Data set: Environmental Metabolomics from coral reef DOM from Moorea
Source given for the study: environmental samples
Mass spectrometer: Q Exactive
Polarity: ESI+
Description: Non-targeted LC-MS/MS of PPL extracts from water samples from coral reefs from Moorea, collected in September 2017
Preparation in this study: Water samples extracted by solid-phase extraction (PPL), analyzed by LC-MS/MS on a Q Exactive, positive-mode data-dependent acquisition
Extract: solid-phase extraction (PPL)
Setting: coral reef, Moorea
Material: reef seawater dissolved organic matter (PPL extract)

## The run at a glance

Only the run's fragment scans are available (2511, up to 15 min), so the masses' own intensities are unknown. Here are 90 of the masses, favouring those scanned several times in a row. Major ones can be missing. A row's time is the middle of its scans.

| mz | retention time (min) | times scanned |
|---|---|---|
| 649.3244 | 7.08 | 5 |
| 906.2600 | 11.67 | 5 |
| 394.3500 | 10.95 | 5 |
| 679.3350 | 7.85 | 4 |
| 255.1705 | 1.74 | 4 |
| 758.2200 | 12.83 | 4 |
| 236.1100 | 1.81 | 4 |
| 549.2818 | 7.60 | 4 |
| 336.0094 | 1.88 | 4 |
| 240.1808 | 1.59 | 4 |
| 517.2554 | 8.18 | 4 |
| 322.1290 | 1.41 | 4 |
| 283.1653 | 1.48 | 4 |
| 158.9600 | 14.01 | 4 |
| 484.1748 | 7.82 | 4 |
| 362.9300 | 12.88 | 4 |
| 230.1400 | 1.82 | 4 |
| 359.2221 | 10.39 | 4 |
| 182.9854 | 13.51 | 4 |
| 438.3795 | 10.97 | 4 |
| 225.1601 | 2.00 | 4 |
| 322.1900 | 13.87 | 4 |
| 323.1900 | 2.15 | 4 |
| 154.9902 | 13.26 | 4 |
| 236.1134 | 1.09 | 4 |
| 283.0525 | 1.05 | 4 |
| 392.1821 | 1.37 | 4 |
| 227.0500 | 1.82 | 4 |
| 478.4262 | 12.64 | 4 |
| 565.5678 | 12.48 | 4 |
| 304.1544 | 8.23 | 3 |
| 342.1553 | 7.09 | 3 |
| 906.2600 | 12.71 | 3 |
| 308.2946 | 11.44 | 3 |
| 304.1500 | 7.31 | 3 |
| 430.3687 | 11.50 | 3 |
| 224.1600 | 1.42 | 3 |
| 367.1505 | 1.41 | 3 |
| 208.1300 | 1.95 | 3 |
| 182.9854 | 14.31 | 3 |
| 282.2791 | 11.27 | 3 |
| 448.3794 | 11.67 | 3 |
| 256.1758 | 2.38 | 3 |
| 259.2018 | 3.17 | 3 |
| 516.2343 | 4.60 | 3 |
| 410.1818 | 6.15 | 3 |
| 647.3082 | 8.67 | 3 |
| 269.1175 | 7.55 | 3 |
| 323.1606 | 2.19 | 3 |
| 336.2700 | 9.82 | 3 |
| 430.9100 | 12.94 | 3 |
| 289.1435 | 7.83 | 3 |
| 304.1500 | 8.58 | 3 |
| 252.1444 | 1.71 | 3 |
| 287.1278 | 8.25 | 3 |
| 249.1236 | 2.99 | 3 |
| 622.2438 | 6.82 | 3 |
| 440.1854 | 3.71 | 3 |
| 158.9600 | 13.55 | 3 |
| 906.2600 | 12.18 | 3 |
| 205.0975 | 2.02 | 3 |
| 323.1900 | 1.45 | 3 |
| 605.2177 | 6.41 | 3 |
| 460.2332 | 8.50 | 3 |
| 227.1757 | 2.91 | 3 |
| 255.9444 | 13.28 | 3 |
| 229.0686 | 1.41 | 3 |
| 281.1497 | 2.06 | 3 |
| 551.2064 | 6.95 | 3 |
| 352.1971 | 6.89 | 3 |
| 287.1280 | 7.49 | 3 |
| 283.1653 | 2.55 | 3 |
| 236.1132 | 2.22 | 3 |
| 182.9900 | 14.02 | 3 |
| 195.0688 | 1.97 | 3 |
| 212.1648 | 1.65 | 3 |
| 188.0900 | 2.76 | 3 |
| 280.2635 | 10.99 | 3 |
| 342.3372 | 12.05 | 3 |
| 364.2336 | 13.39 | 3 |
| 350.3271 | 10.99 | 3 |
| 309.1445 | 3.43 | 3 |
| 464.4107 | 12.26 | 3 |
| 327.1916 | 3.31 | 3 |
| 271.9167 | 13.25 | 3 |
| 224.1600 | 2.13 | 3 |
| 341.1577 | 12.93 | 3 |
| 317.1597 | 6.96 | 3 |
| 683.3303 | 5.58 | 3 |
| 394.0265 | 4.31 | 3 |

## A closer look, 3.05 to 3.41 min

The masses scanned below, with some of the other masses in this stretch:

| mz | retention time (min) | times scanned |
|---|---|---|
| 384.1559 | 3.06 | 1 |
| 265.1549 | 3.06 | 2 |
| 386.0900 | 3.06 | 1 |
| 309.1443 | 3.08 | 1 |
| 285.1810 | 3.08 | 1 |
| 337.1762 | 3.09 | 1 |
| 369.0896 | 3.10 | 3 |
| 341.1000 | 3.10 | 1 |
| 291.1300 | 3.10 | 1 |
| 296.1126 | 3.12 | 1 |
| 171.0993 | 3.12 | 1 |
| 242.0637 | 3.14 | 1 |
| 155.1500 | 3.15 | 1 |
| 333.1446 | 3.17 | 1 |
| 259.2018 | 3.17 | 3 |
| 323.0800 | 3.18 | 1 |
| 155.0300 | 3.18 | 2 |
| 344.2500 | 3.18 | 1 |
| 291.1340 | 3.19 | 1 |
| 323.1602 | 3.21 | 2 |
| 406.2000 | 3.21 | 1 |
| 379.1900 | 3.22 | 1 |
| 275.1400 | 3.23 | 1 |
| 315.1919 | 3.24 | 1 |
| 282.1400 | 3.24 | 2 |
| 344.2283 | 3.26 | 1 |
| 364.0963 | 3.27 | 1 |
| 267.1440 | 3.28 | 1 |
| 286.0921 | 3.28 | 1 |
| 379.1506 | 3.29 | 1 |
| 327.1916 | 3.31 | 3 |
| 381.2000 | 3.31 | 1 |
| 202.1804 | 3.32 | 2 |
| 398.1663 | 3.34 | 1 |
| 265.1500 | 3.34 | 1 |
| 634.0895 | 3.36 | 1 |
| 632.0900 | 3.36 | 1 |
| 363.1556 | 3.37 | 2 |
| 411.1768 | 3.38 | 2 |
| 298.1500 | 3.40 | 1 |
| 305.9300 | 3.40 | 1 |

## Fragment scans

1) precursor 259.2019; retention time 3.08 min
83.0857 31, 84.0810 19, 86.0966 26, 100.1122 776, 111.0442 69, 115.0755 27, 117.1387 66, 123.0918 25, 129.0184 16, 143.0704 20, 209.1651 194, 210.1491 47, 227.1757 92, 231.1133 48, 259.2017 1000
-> [M+H]+ of C13H26N2O3; best candidate, uncertain: 7-(6-aminohexylamino)-7-oxoheptanoic acid, NCCCCCCNC(=O)CCCCCC(=O)O. Likely class: Fatty Acyls.
Fragment ions:
- 259.2017 C13H27N2O3+ (precursor)
- 227.1757 C12H23N2O2+ (loss of CH4O)
- 210.1491 C12H20NO2+
- 209.1651 C12H21N2O+
- 117.1387 C6H17N2+ (loss of C7H10O3)
- 111.0442 C6H7O2+
- 100.1122 C6H14N+ (loss of C7H13NO3)
Structure candidates for C13H26N2O3 [M+H]+, most likely first:
- 7-(6-aminohexylamino)-7-oxoheptanoic acid, NCCCCCCNC(=O)CCCCCC(=O)O: 53%
- methyl 6-(6-aminohexylamino)-6-oxohexanoate, COC(=O)CCCCC(=O)NCCCCCCN: 7%
- not listed: 40%

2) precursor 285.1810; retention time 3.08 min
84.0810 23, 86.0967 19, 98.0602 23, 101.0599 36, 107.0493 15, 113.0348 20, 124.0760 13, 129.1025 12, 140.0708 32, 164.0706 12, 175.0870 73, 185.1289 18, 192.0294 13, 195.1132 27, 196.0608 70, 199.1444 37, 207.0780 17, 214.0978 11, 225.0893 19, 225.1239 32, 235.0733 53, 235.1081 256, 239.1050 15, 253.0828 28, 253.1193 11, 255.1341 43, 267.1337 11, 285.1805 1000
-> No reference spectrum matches. No confident formula. Low-mass fragments fit 140.0708 C7H10NO2+, 124.0760 C7H10NO+, 113.0348 C4H5N2O2+, 107.0493 C7H7O+, 101.0599 C5H9O2+, 98.0602 C5H8NO+, 86.0967 C5H12N+, 84.0810 C5H10N+.

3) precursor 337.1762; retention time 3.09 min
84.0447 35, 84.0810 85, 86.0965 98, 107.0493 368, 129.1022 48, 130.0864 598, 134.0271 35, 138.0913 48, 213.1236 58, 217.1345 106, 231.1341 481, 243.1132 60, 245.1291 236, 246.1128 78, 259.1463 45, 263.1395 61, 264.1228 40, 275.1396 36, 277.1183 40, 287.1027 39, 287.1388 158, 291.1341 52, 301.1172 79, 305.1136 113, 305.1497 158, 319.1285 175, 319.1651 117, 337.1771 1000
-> Likely formula C17H24N2O5 ([M+H]+, ion C17H25N2O5+).
Fragment ions:
- 337.1771 C17H25N2O5+ (precursor)
- 319.1651 C17H23N2O4+ (loss of H2O)
- 305.1497 C16H21N2O4+ (loss of CH4O)
- 291.1341 C15H19N2O4+ (loss of C2H6O)
- 287.1388 C16H19N2O3+
- 277.1183 C14H17N2O4+ (loss of C3H8O)
- 275.1396 C15H19N2O3+ (loss of C2H6O2)
- 264.1228 C14H18NO4+ (loss of C3H7NO)
- 263.1395 C14H19N2O3+ (loss of C3H6O2)
- 246.1128 C14H16NO3+ (loss of C3H9NO2)
- 245.1291 C14H17N2O2+ (loss of C3H8O3)
- 243.1132 C14H15N2O2+
- 231.1341 C10H19N2O4+ (loss of C7H6O)
- 217.1345 C13H17N2O+ (loss of C4H8O4)
- 213.1236 C10H17N2O3+ (loss of C7H8O2)
- 138.0913 C8H12NO+ (loss of C9H13NO4)
- 130.0864 C6H12NO2+
- 129.1022 C6H13N2O+
- 107.0493 C7H7O+
- 86.0965 C5H12N+
- 84.0810 C5H10N+
- 84.0447 C4H6NO+

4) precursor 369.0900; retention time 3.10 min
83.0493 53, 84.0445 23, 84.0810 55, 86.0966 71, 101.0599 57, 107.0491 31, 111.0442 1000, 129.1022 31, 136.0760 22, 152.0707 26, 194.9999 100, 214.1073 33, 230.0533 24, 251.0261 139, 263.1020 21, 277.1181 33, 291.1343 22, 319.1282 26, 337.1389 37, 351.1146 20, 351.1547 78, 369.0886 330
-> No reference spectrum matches. No confident formula. Low-mass fragments fit 111.0442 C6H7O2+, 101.0599 C5H9O2+, 86.0966 C5H12N+, 84.0810 C5H10N+, 83.0493 C5H7O+.

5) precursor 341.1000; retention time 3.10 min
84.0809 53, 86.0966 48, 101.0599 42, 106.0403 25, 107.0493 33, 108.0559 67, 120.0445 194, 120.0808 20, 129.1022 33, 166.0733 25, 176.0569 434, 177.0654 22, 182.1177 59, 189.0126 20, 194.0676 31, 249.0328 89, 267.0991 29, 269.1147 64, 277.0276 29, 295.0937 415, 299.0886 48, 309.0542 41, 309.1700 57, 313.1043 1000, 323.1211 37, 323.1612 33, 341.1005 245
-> [M+H]+ of C15H12N6O4; best candidate, uncertain: Nc1nc2ncc(CN(C=O)c3ccc(C(=O)O)cc3)nc2c(=O)[nH]1.
Fragment ions:
- 341.1005 C15H13N6O4+ (precursor)
- 313.1043 C14H13N6O3+ (loss of CO)
- 299.0886 C13H11N6O3+ (loss of C2H2O)
- 295.0937 C14H11N6O2+ (loss of CH2O2)
- 269.1147 C13H13N6O+ (loss of C2O3)
- 176.0569 C7H6N5O+ (loss of C8H7NO3)
- 120.0445 C7H6NO+
- 108.0559 C5H6N3+
Structure candidates for C15H12N6O4 [M+H]+, most likely first:
- Nc1nc2ncc(CN(C=O)c3ccc(C(=O)O)cc3)nc2c(=O)[nH]1: 53%
- Nc1nc2ncc(CNc3ccc(C(=O)C(=O)O)cc3)nc2c(=O)[nH]1: 5%
- not listed: 42%

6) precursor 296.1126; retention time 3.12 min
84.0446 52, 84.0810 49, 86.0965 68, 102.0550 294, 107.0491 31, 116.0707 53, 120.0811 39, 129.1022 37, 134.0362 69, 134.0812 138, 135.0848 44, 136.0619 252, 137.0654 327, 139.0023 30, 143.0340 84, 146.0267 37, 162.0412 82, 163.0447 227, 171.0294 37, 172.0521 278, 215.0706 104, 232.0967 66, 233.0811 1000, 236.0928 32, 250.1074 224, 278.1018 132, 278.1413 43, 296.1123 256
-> Likely formula C14H17NO6 ([M+H]+, ion C14H18NO6+).
Fragment ions:
- 296.1123 C14H18NO6+ (precursor)
- 278.1018 C14H16NO5+ (loss of H2O)
- 250.1074 C13H16NO4+ (loss of CH2O2)
- 233.0811 C13H13O4+ (loss of CH5NO2)
- 232.0967 C13H14NO3+ (loss of CH2O2 + H2O)
- 215.0706 C13H11O3+
- 172.0521 C11H8O2+•
- 143.0340 C6H7O4+ (loss of C8H11NO2)
- 134.0812 C5H12NO3+ (loss of C9H6O3)
- 116.0707 C5H10NO2+ (loss of C9H8O4)
- 102.0550 C4H8NO2+ (loss of C10H10O4)
- 86.0965 C5H12N+
- 84.0810 C5H10N+
- 84.0446 C4H6NO+

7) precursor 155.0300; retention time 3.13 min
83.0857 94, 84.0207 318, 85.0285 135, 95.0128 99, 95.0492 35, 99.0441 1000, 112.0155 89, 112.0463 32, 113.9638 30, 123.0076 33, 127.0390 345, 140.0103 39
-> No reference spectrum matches. No confident formula. Low-mass fragments fit 99.0441 C5H7O2+, 85.0285 C4H5O2+.

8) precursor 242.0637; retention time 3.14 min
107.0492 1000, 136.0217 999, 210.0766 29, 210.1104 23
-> Tentatively 4-(1,3-benzothiazol-3-ium-3-ylmethyl)phenol, Oc1ccc(C[n+]2csc3ccccc32)cc1 or a related isomer (C14H12NOS, [M]+).
Fragment ions:
- 136.0217 C7H6NS+ (loss of C7H6O)
- 107.0492 C7H7O+ (loss of C7H5NS)
Structure candidates for C14H12NOS [M]+, most likely first:
- 4-(1,3-benzothiazol-3-ium-3-ylmethyl)phenol, Oc1ccc(C[n+]2csc3ccccc32)cc1: 39%
- Oc1ccccc1C[n+]1csc2ccccc21 (in silico): 4%
- not listed: 57%

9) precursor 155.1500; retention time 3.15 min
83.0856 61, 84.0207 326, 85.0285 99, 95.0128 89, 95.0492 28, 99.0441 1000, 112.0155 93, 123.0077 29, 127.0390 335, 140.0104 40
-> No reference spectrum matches. No confident formula.

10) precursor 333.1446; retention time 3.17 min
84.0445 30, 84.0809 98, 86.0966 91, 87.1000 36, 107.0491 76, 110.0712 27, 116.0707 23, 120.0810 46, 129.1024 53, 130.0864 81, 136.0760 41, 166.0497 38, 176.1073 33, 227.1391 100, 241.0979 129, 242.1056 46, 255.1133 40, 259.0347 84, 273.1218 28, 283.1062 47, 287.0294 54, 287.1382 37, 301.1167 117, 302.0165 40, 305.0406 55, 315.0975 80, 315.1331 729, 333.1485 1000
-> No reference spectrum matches. Formula candidates: C17H21N2O5+ 0.85. If right, neutral C17H20N2O5, [M+H]+. Under C17H21N2O5+: assigned product ions: 255.1133 C15H15N2O2+, 241.0979 C14H13N2O2+, 176.1073 C11H14NO+, 166.0497 C8H8NO3+, 136.0760 C8H10NO+, 130.0864 C6H12NO2+, 129.1024 C6H13N2O+, 120.0810 C8H10N+, 107.0491 C7H7O+, 86.0966 C5H12N+, 84.0809 C5H10N+, 84.0445 C4H6NO+. Precursor loses H2O to 315.1331.

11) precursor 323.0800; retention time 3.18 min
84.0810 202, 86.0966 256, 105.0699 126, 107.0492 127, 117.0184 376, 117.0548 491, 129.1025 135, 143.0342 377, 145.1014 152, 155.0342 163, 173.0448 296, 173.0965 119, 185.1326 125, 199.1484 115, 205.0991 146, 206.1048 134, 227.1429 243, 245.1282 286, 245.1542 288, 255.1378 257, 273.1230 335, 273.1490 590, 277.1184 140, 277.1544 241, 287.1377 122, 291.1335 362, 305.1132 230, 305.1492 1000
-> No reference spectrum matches. No confident formula. Low-mass fragments fit 173.0448 C7H9O5+, 155.0342 C7H7O4+, 145.1014 C11H13+, 143.0342 C6H7O4+, 117.0548 C5H9O3+, 117.0184 C4H5O4+, 107.0492 C7H7O+, 105.0699 C8H9+, 86.0966 C5H12N+, 84.0810 C5H10N+. Often a marker: 86.0966 (leucine or isoleucine immonium), 84.0810 (lysine or pipecolate immonium); isomers are possible.

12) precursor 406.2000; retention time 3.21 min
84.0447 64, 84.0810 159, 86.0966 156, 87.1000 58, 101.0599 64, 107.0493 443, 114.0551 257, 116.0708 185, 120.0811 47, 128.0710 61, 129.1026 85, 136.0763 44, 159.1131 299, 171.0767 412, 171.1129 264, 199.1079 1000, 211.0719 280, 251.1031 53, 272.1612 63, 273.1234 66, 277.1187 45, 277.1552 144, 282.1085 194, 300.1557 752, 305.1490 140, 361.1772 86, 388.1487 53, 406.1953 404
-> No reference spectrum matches. No confident formula. Low-mass fragments fit 171.1129 C8H15N2O2+, 171.0767 C7H11N2O3+, 159.1131 C7H15N2O2+, 129.1026 C6H13N2O+, 128.0710 C6H10NO2+, 116.0708 C5H10NO2+, 114.0551 C5H8NO2+, 107.0493 C7H7O+, 101.0599 C5H9O2+, 86.0966 C5H12N+, 84.0810 C5H10N+, 84.0447 C4H6NO+. Often a marker: 86.0966 (leucine or isoleucine immonium), 84.0810 (lysine or pipecolate immonium); isomers are possible.

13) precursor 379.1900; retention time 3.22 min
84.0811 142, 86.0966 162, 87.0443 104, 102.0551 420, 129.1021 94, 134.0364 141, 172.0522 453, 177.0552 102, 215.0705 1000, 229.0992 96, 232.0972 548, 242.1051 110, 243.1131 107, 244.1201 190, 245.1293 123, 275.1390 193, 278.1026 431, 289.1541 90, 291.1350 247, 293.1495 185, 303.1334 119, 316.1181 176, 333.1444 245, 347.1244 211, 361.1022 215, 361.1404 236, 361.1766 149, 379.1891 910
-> Likely calcium adduct ion: CaC13H31N4O6+.

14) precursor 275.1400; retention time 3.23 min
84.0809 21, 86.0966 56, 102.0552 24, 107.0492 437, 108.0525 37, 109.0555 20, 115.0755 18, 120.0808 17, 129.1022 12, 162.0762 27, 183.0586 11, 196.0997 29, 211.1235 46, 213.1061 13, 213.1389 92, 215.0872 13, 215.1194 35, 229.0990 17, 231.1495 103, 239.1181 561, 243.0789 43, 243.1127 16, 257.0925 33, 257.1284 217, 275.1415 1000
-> Likely calcium adduct ion: CaC9H23N4O3+.

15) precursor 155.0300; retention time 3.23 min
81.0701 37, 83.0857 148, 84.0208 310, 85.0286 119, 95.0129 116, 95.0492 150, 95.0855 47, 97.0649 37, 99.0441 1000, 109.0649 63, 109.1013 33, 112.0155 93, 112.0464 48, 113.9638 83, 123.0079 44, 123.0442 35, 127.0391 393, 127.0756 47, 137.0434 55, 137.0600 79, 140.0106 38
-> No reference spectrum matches. No confident formula. Low-mass fragments fit 99.0441 C5H7O2+, 85.0286 C4H5O2+.

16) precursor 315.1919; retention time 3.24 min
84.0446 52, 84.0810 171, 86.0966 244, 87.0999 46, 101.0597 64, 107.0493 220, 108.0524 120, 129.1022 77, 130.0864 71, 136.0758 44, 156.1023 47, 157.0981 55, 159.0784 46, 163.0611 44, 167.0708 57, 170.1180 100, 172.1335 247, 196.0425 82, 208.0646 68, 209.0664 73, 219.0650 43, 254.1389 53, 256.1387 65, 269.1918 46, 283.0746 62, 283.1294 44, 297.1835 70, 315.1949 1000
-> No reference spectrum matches. Formula candidates: C15H27N2O5+ 0.77. If right, neutral C15H26N2O5, [M+H]+. Under C15H27N2O5+: assigned product ions: 254.1389 C13H20NO4+, 172.1335 C9H18NO2+, 170.1180 C9H16NO2+, 167.0708 C9H11O3+, 163.0611 C6H11O5+, 157.0981 C7H13N2O2+, 156.1023 C8H14NO2+, 136.0758 C8H10NO+, 130.0864 C6H12NO2+, 129.1022 C6H13N2O+, 107.0493 C7H7O+, 101.0597 C5H9O2+, 86.0966 C5H12N+, 84.0810 C5H10N+, 84.0446 C4H6NO+.

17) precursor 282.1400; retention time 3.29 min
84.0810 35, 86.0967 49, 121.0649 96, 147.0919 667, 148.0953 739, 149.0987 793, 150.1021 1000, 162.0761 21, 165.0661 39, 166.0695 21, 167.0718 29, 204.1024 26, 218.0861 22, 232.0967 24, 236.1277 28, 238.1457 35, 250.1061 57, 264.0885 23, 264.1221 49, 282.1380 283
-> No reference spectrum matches. No confident formula. Low-mass fragments fit 147.0919 C9H11N2+.

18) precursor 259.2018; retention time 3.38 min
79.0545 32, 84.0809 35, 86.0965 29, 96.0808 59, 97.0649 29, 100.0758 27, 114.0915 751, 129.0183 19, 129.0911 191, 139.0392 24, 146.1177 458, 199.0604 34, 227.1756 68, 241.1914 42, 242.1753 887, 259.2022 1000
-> Likely formula C13H26N2O3 ([M+H]+, ion C13H27N2O3+).
Fragment ions:
- 259.2022 C13H27N2O3+ (precursor)
- 242.1753 C13H24NO3+ (loss of NH3)
- 241.1914 C13H25N2O2+ (loss of H2O)
- 227.1756 C12H23N2O2+ (loss of CH4O)
- 146.1177 C7H16NO2+ (loss of C6H11NO)
- 129.0911 C7H13O2+ (loss of C6H14N2O)
- 114.0915 C6H12NO+ (loss of C7H15NO2)
- 96.0808 C6H10N+ (loss of C7H17NO3)
Structure candidates for C13H26N2O3 [M+H]+, most likely first:
- methyl 6-(6-aminohexanoylamino)hexanoate, COC(=O)CCCCCNC(=O)CCCCCN (in silico): 21%
- not listed: 79%

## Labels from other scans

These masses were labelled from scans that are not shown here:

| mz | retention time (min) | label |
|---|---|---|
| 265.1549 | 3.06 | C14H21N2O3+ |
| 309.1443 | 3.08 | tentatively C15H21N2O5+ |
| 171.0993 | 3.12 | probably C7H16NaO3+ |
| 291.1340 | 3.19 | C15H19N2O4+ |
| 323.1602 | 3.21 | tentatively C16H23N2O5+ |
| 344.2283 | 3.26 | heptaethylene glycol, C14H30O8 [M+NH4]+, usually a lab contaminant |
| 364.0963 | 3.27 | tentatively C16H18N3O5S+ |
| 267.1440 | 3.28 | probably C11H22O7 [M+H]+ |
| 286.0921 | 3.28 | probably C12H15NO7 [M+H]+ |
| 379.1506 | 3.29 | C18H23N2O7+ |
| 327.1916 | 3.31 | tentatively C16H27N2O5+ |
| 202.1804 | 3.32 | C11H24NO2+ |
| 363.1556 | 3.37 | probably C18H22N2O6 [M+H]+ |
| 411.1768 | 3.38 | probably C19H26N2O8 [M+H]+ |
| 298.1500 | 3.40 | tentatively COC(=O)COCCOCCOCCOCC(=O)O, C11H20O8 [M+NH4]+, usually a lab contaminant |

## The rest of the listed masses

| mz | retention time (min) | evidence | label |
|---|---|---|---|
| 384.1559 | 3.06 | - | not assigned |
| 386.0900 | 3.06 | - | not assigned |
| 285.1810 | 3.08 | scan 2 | not assigned |
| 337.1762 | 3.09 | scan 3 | probably C17H24N2O5 [M+H]+ |
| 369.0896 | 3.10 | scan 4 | not assigned |
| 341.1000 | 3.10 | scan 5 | tentatively Nc1nc2ncc(CN(C=O)c3ccc(C(=O)O)cc3)nc2c(=O)[nH]1, C15H12N6O4 [M+H]+ |
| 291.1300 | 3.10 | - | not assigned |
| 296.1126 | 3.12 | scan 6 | probably C14H17NO6 [M+H]+ |
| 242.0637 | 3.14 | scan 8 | tentatively 4-(1,3-benzothiazol-3-ium-3-ylmethyl)phenol or an isomer, C14H12NOS [M]+ |
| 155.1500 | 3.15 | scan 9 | not assigned |
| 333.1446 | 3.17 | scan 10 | not assigned |
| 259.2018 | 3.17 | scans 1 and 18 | tentatively 7-(6-aminohexylamino)-7-oxoheptanoic acid, C13H26N2O3 [M+H]+, usually a lab contaminant |
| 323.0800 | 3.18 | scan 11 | not assigned |
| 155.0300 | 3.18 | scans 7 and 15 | not assigned |
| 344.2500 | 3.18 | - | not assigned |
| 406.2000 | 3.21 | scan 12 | not assigned |
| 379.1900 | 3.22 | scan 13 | probably a calcium adduct ion |
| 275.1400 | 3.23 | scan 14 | probably a calcium adduct ion |
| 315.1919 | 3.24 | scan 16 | not assigned |
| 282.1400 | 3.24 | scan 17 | not assigned |
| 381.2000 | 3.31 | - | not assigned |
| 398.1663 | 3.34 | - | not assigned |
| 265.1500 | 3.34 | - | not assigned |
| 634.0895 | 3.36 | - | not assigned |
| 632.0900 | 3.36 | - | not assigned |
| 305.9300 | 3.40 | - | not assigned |